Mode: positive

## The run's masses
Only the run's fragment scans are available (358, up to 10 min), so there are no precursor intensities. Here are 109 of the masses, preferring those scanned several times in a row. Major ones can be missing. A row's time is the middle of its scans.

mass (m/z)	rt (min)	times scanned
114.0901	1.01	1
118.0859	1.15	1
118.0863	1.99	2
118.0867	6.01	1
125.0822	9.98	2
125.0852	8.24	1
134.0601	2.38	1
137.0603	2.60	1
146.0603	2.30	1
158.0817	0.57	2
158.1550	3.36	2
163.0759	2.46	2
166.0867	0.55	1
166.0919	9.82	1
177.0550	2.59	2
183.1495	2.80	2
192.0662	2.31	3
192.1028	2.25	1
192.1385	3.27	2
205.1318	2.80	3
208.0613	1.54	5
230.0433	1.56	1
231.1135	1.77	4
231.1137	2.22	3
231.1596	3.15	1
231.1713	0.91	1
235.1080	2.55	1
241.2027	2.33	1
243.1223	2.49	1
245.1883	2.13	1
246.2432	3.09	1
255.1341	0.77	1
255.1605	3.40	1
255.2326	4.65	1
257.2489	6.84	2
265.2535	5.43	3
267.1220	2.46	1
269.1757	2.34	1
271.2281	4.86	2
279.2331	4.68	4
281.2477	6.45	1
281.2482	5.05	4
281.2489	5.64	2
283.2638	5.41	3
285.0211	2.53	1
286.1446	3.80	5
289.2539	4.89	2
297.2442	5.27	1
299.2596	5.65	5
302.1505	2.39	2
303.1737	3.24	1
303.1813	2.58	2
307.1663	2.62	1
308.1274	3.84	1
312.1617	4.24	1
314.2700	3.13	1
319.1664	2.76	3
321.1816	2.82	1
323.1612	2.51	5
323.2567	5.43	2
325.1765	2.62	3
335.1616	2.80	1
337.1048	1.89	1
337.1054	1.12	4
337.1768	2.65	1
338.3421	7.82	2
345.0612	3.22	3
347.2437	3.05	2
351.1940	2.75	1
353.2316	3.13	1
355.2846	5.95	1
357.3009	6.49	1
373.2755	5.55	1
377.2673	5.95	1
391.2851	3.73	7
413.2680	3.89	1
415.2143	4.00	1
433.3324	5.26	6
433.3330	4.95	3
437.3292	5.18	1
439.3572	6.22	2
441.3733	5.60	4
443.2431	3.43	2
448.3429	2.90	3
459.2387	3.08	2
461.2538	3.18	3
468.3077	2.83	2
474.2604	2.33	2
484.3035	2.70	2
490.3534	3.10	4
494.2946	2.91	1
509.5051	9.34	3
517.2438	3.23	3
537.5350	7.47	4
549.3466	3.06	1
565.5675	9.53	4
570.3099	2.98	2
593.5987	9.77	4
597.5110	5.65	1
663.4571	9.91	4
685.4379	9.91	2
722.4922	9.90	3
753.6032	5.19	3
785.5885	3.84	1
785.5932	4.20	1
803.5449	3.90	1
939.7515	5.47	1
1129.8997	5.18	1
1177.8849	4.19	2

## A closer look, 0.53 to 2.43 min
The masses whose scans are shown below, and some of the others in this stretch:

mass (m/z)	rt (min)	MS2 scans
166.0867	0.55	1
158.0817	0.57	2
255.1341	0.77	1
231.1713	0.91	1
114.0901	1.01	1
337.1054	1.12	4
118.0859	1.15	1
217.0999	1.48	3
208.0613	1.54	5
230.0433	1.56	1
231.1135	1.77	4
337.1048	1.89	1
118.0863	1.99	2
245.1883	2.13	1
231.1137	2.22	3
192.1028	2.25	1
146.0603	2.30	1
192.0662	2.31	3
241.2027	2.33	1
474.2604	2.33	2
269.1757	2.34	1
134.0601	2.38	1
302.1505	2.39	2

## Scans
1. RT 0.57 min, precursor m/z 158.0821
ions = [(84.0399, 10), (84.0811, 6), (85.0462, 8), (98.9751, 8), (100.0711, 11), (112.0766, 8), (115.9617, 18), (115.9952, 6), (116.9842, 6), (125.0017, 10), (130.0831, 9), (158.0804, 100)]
The ion is C7H12NO3+. A better scan would help confirm this.

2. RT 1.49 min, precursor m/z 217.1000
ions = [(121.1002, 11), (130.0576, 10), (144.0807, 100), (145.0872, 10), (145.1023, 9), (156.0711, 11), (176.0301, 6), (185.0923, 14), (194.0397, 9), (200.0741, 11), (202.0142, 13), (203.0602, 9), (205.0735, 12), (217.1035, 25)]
Precursor loses NH3 to 200.0741.

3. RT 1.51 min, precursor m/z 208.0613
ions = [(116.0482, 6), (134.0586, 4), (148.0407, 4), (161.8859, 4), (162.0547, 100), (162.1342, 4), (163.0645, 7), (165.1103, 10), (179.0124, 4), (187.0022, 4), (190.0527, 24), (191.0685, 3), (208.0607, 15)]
C10H10NO4+; most likely C10H9NO4 as [M+H]+. No structure assigned. A better scan would help confirm this. Estimated probability 0.92.
Annotated peaks:
162.0547: C9H8NO2+
208.0607: precursor

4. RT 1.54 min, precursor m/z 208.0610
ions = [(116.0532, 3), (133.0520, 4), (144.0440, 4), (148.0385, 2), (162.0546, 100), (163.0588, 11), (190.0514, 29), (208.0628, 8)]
C10H10NO4+; most likely C10H9NO4 as [M+H]+. No structure assigned. A better scan would help confirm this. Estimated probability 0.91.
Annotated peaks:
162.0546: C9H8NO2+

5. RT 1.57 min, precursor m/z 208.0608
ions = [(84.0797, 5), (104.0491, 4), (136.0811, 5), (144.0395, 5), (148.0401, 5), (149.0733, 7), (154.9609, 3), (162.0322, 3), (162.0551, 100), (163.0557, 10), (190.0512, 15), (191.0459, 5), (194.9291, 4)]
C10H10NO4+; most likely C10H9NO4 as [M+H]+. No structure assigned. A better scan would help confirm this. Estimated probability 0.92.
Annotated peaks:
148.0401: C8H6NO2+
162.0551: C9H8NO2+

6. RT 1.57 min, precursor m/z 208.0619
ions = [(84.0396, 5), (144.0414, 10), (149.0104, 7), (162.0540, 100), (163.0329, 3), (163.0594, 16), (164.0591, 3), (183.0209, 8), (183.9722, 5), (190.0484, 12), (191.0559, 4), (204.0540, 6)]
Tentative composition C10H10NO4+. A better scan would help confirm this. Estimated probability 0.58.
Annotated peaks:
162.0540: C9H8NO2+
190.0484: C10H8NO3+

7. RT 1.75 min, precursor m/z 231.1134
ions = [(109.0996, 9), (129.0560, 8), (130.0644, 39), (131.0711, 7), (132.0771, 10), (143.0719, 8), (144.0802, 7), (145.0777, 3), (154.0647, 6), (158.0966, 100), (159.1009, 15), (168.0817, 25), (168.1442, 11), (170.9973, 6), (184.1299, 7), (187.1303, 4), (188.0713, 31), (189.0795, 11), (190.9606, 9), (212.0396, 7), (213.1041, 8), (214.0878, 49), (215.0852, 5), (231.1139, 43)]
Likely Tetrahydroharman-3-carboxylic acid, CC1NC(C(=O)O)Cc2c1[nH]c1ccccc21 (C13H14N2O2, [M+H]+). A better scan would help confirm this. Estimated probability 0.80.
Annotated peaks:
130.0644: C9H8N+ indolylmethyl (quinolinium)
144.0802: C10H10N+
154.0647: C11H8N+
158.0966: C11H12N+
168.0817: C12H10N+
188.0713: C11H10NO2+
189.0795: C11H11NO2+•
231.1139: precursor
Possible structures for C13H14N2O2 [M+H]+ (probability):
Tetrahydroharman-3-carboxylic acid, CC1NC(C(=O)O)Cc2c1[nH]c1ccccc21: 80%
other: 20%

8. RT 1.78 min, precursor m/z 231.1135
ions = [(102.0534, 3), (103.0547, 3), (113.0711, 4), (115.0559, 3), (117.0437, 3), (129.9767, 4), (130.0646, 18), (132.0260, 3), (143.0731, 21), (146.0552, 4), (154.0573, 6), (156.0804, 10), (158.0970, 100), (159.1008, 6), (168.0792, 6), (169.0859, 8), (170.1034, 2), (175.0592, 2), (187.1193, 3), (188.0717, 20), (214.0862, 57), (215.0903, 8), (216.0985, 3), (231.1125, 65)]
Likely Tetrahydroharman-3-carboxylic acid, CC1NC(C(=O)O)Cc2c1[nH]c1ccccc21 (C13H14N2O2, [M+H]+). Estimated probability 0.80.
Annotated peaks:
130.0646: C9H8N+ indolylmethyl (quinolinium)
143.0731: C10H9N+•
156.0804: C11H10N+
158.0970: C11H12N+
214.0862: C13H12NO2+
231.1125: precursor
Possible structures for C13H14N2O2 [M+H]+ (probability):
Tetrahydroharman-3-carboxylic acid, CC1NC(C(=O)O)Cc2c1[nH]c1ccccc21: 80%
other: 20%

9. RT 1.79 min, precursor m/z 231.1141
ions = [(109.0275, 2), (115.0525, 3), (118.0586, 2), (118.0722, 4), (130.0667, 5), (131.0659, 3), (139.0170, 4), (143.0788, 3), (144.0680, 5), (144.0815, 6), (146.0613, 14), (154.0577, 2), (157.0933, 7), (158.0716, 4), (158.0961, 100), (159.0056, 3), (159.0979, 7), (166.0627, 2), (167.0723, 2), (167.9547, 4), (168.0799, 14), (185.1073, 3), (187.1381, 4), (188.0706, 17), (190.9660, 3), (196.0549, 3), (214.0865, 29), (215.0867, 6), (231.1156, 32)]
Likely Tetrahydroharman-3-carboxylic acid, CC1NC(C(=O)O)Cc2c1[nH]c1ccccc21 (C13H14N2O2, [M+H]+). A better scan would help confirm this. Estimated probability 0.80.
Annotated peaks:
144.0815: C10H10N+
158.0961: C11H12N+
168.0799: C12H10N+
188.0706: C11H10NO2+
214.0865: C13H12NO2+
Possible structures for C13H14N2O2 [M+H]+ (probability):
Tetrahydroharman-3-carboxylic acid, CC1NC(C(=O)O)Cc2c1[nH]c1ccccc21: 80%
other: 20%

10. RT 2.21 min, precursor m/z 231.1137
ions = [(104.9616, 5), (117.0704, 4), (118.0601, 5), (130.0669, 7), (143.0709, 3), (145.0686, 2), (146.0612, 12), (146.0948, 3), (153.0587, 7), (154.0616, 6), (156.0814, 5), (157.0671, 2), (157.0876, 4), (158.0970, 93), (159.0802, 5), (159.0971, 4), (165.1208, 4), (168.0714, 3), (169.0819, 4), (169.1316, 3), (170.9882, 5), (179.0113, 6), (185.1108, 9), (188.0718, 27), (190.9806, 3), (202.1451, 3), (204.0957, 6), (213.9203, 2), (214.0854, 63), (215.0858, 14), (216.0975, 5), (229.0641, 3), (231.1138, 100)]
Likely Tetrahydroharman-3-carboxylic acid, CC1NC(C(=O)O)Cc2c1[nH]c1ccccc21 (C13H14N2O2, [M+H]+). A better scan would help confirm this. Estimated probability 0.80.
Annotated peaks:
117.0704: C9H9+
156.0814: C11H10N+
158.0970: C11H12N+
159.0802: C11H11O+
214.0854: C13H12NO2+
231.1138: precursor
Possible structures for C13H14N2O2 [M+H]+ (probability):
Tetrahydroharman-3-carboxylic acid, CC1NC(C(=O)O)Cc2c1[nH]c1ccccc21: 80%
other: 20%

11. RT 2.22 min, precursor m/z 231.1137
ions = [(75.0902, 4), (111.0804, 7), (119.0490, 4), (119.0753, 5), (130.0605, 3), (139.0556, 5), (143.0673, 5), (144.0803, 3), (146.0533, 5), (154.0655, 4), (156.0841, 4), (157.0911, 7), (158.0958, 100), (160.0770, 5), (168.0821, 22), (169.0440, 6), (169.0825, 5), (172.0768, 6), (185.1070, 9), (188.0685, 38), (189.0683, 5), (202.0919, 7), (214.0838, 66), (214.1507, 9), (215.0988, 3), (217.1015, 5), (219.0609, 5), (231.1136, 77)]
The ion is C13H15N2O2+. A better scan would help confirm this.

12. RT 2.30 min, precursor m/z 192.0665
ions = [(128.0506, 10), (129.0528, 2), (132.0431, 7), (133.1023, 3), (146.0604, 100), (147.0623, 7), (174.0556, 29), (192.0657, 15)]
[M+H]+ of C10H9NO3; best candidate, uncertain: (2-oxo-2,3-dihydro-1H-indol-3-yl)acetic acid, O=C(O)CC1C(O)=Nc2ccccc21. A better scan would help confirm this. Estimated probability 0.55.
Annotated peaks:
146.0604: C9H8NO+
174.0556: C10H8NO2+
192.0657: precursor
Possible structures for C10H9NO3 [M+H]+ (probability):
(2-oxo-2,3-dihydro-1H-indol-3-yl)acetic acid, O=C(O)CC1C(O)=Nc2ccccc21: 55%
5-hydroxyindole-3-acetic acid, O=C(O)Cc1c[nH]c2ccc(O)cc12: 4%
other: 41%

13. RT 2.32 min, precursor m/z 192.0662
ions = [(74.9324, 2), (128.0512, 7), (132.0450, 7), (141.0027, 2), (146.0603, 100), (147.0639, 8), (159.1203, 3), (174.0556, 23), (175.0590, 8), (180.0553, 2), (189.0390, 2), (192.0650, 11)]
[M+H]+ of C10H9NO3; best candidate, uncertain: (2-oxo-2,3-dihydro-1H-indol-3-yl)acetic acid, O=C(O)CC1C(O)=Nc2ccccc21. A better scan would help confirm this. Estimated probability 0.57.
Annotated peaks:
132.0450: C8H6NO+
146.0603: C9H8NO+
174.0556: C10H8NO2+
192.0650: precursor
Possible structures for C10H9NO3 [M+H]+ (probability):
(2-oxo-2,3-dihydro-1H-indol-3-yl)acetic acid, O=C(O)CC1C(O)=Nc2ccccc21: 57%
5-hydroxyindole-3-acetic acid, O=C(O)Cc1c[nH]c2ccc(O)cc12: 4%
other: 39%

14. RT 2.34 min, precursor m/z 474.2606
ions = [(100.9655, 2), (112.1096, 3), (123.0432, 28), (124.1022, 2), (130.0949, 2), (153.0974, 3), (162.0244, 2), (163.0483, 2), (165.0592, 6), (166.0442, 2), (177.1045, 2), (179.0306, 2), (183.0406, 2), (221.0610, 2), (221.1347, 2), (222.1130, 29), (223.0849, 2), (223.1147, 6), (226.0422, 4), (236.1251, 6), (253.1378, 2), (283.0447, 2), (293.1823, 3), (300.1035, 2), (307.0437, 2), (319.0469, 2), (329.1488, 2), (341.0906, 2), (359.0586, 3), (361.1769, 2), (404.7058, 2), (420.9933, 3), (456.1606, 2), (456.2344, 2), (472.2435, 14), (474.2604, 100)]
[M+H]+ of C25H35N3O6; probably Di-dihydrocaffeoyl spermidine, O=C(CCc1ccc(O)c(O)c1)NCCCCNCCCNC(=O)CCc1ccc(O)c(O)c1 or a near isomer. Estimated probability 0.76.
Annotated peaks:
123.0432: C7H7O2+
179.0306: C4H7N2O6+
183.0406: C7H7N2O4+
222.1130: C12H16NO3+
223.0849: C14H11N2O+
253.1378: C9H21N2O6+
329.1488: C18H21N2O4+
474.2604: precursor
Possible structures for C25H35N3O6 [M+H]+ (probability):
Di-dihydrocaffeoyl spermidine, O=C(CCc1ccc(O)c(O)c1)NCCCCNCCCNC(=O)CCc1ccc(O)c(O)c1: 47%
NCCCN(CCCCNC(=O)CCc1ccc(O)c(O)c1)C(=O)CCc1ccc(O)c(O)c1: 5%
NCCCCN(CCCNC(=O)CCc1ccc(O)c(O)c1)C(=O)CCc1ccc(O)c(O)c1: 3%
other: 45%

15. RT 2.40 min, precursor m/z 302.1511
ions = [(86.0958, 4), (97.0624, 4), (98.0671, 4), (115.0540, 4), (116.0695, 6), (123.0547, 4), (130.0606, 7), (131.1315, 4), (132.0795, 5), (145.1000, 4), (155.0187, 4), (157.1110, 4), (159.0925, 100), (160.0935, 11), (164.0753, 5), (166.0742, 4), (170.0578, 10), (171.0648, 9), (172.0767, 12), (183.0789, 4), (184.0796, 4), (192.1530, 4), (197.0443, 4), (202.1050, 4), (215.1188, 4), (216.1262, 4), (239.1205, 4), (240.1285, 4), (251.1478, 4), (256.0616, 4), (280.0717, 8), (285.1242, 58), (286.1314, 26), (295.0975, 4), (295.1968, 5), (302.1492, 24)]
[M+H]+ of C16H19N3O3; probably trp-pro, NC(Cc1c[nH]c2ccccc12)C(=O)N1CCCC1C(=O)O or a near isomer. Estimated probability 0.76.
Annotated peaks:
116.0695: C5H10NO2+
130.0606: C4H8N3O2+
132.0795: C9H10N+
145.1000: C11H13+
159.0925: C10H11N2+
172.0767: C11H10NO+
215.1188: C13H15N2O+
285.1242: C16H17N2O3+
286.1314: C16H18N2O3+•
302.1492: precursor
Possible structures for C16H19N3O3 [M+H]+ (probability):
trp-pro, NC(Cc1c[nH]c2ccccc12)C(=O)N1CCCC1C(=O)O: 47%
NC(Cc1cc2ccccc2[nH]1)C(=O)N1CCCC1C(=O)O: 4%
other: 49%

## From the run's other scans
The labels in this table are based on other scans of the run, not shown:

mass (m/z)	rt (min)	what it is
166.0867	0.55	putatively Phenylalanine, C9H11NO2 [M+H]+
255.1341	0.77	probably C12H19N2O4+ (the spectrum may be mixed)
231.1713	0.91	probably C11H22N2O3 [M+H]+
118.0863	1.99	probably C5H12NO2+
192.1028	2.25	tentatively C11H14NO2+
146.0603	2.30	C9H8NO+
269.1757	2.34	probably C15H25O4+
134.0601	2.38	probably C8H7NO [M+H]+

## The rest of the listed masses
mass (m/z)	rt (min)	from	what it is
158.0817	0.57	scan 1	probably C7H12NO3+
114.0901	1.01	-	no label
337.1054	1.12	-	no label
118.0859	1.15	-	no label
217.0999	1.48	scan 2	no label
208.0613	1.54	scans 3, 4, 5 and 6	probably C10H9NO4 [M+H]+
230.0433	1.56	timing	probably [M+Na]+ of the molecule that gives 208.0613 (C10H9NO4)
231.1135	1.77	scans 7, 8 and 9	likely Tetrahydroharman-3-carboxylic acid, C13H14N2O2 [M+H]+
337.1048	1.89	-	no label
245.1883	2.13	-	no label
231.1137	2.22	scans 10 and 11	likely Tetrahydroharman-3-carboxylic acid, C13H14N2O2 [M+H]+
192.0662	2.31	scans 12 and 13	tentatively (2-oxo-2,3-dihydro-1H-indol-3-yl)acetic acid, C10H9NO3 [M+H]+
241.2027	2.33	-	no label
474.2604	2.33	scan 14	likely Di-dihydrocaffeoyl spermidine or an isomer, C25H35N3O6 [M+H]+
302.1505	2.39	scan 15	likely trp-pro or an isomer, C16H19N3O3 [M+H]+

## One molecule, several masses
- At 1.54 min, 2 masses probably come from one molecule, C10H9NO4: 208.0613 [M+H]+ and 230.0433 [M+Na]+.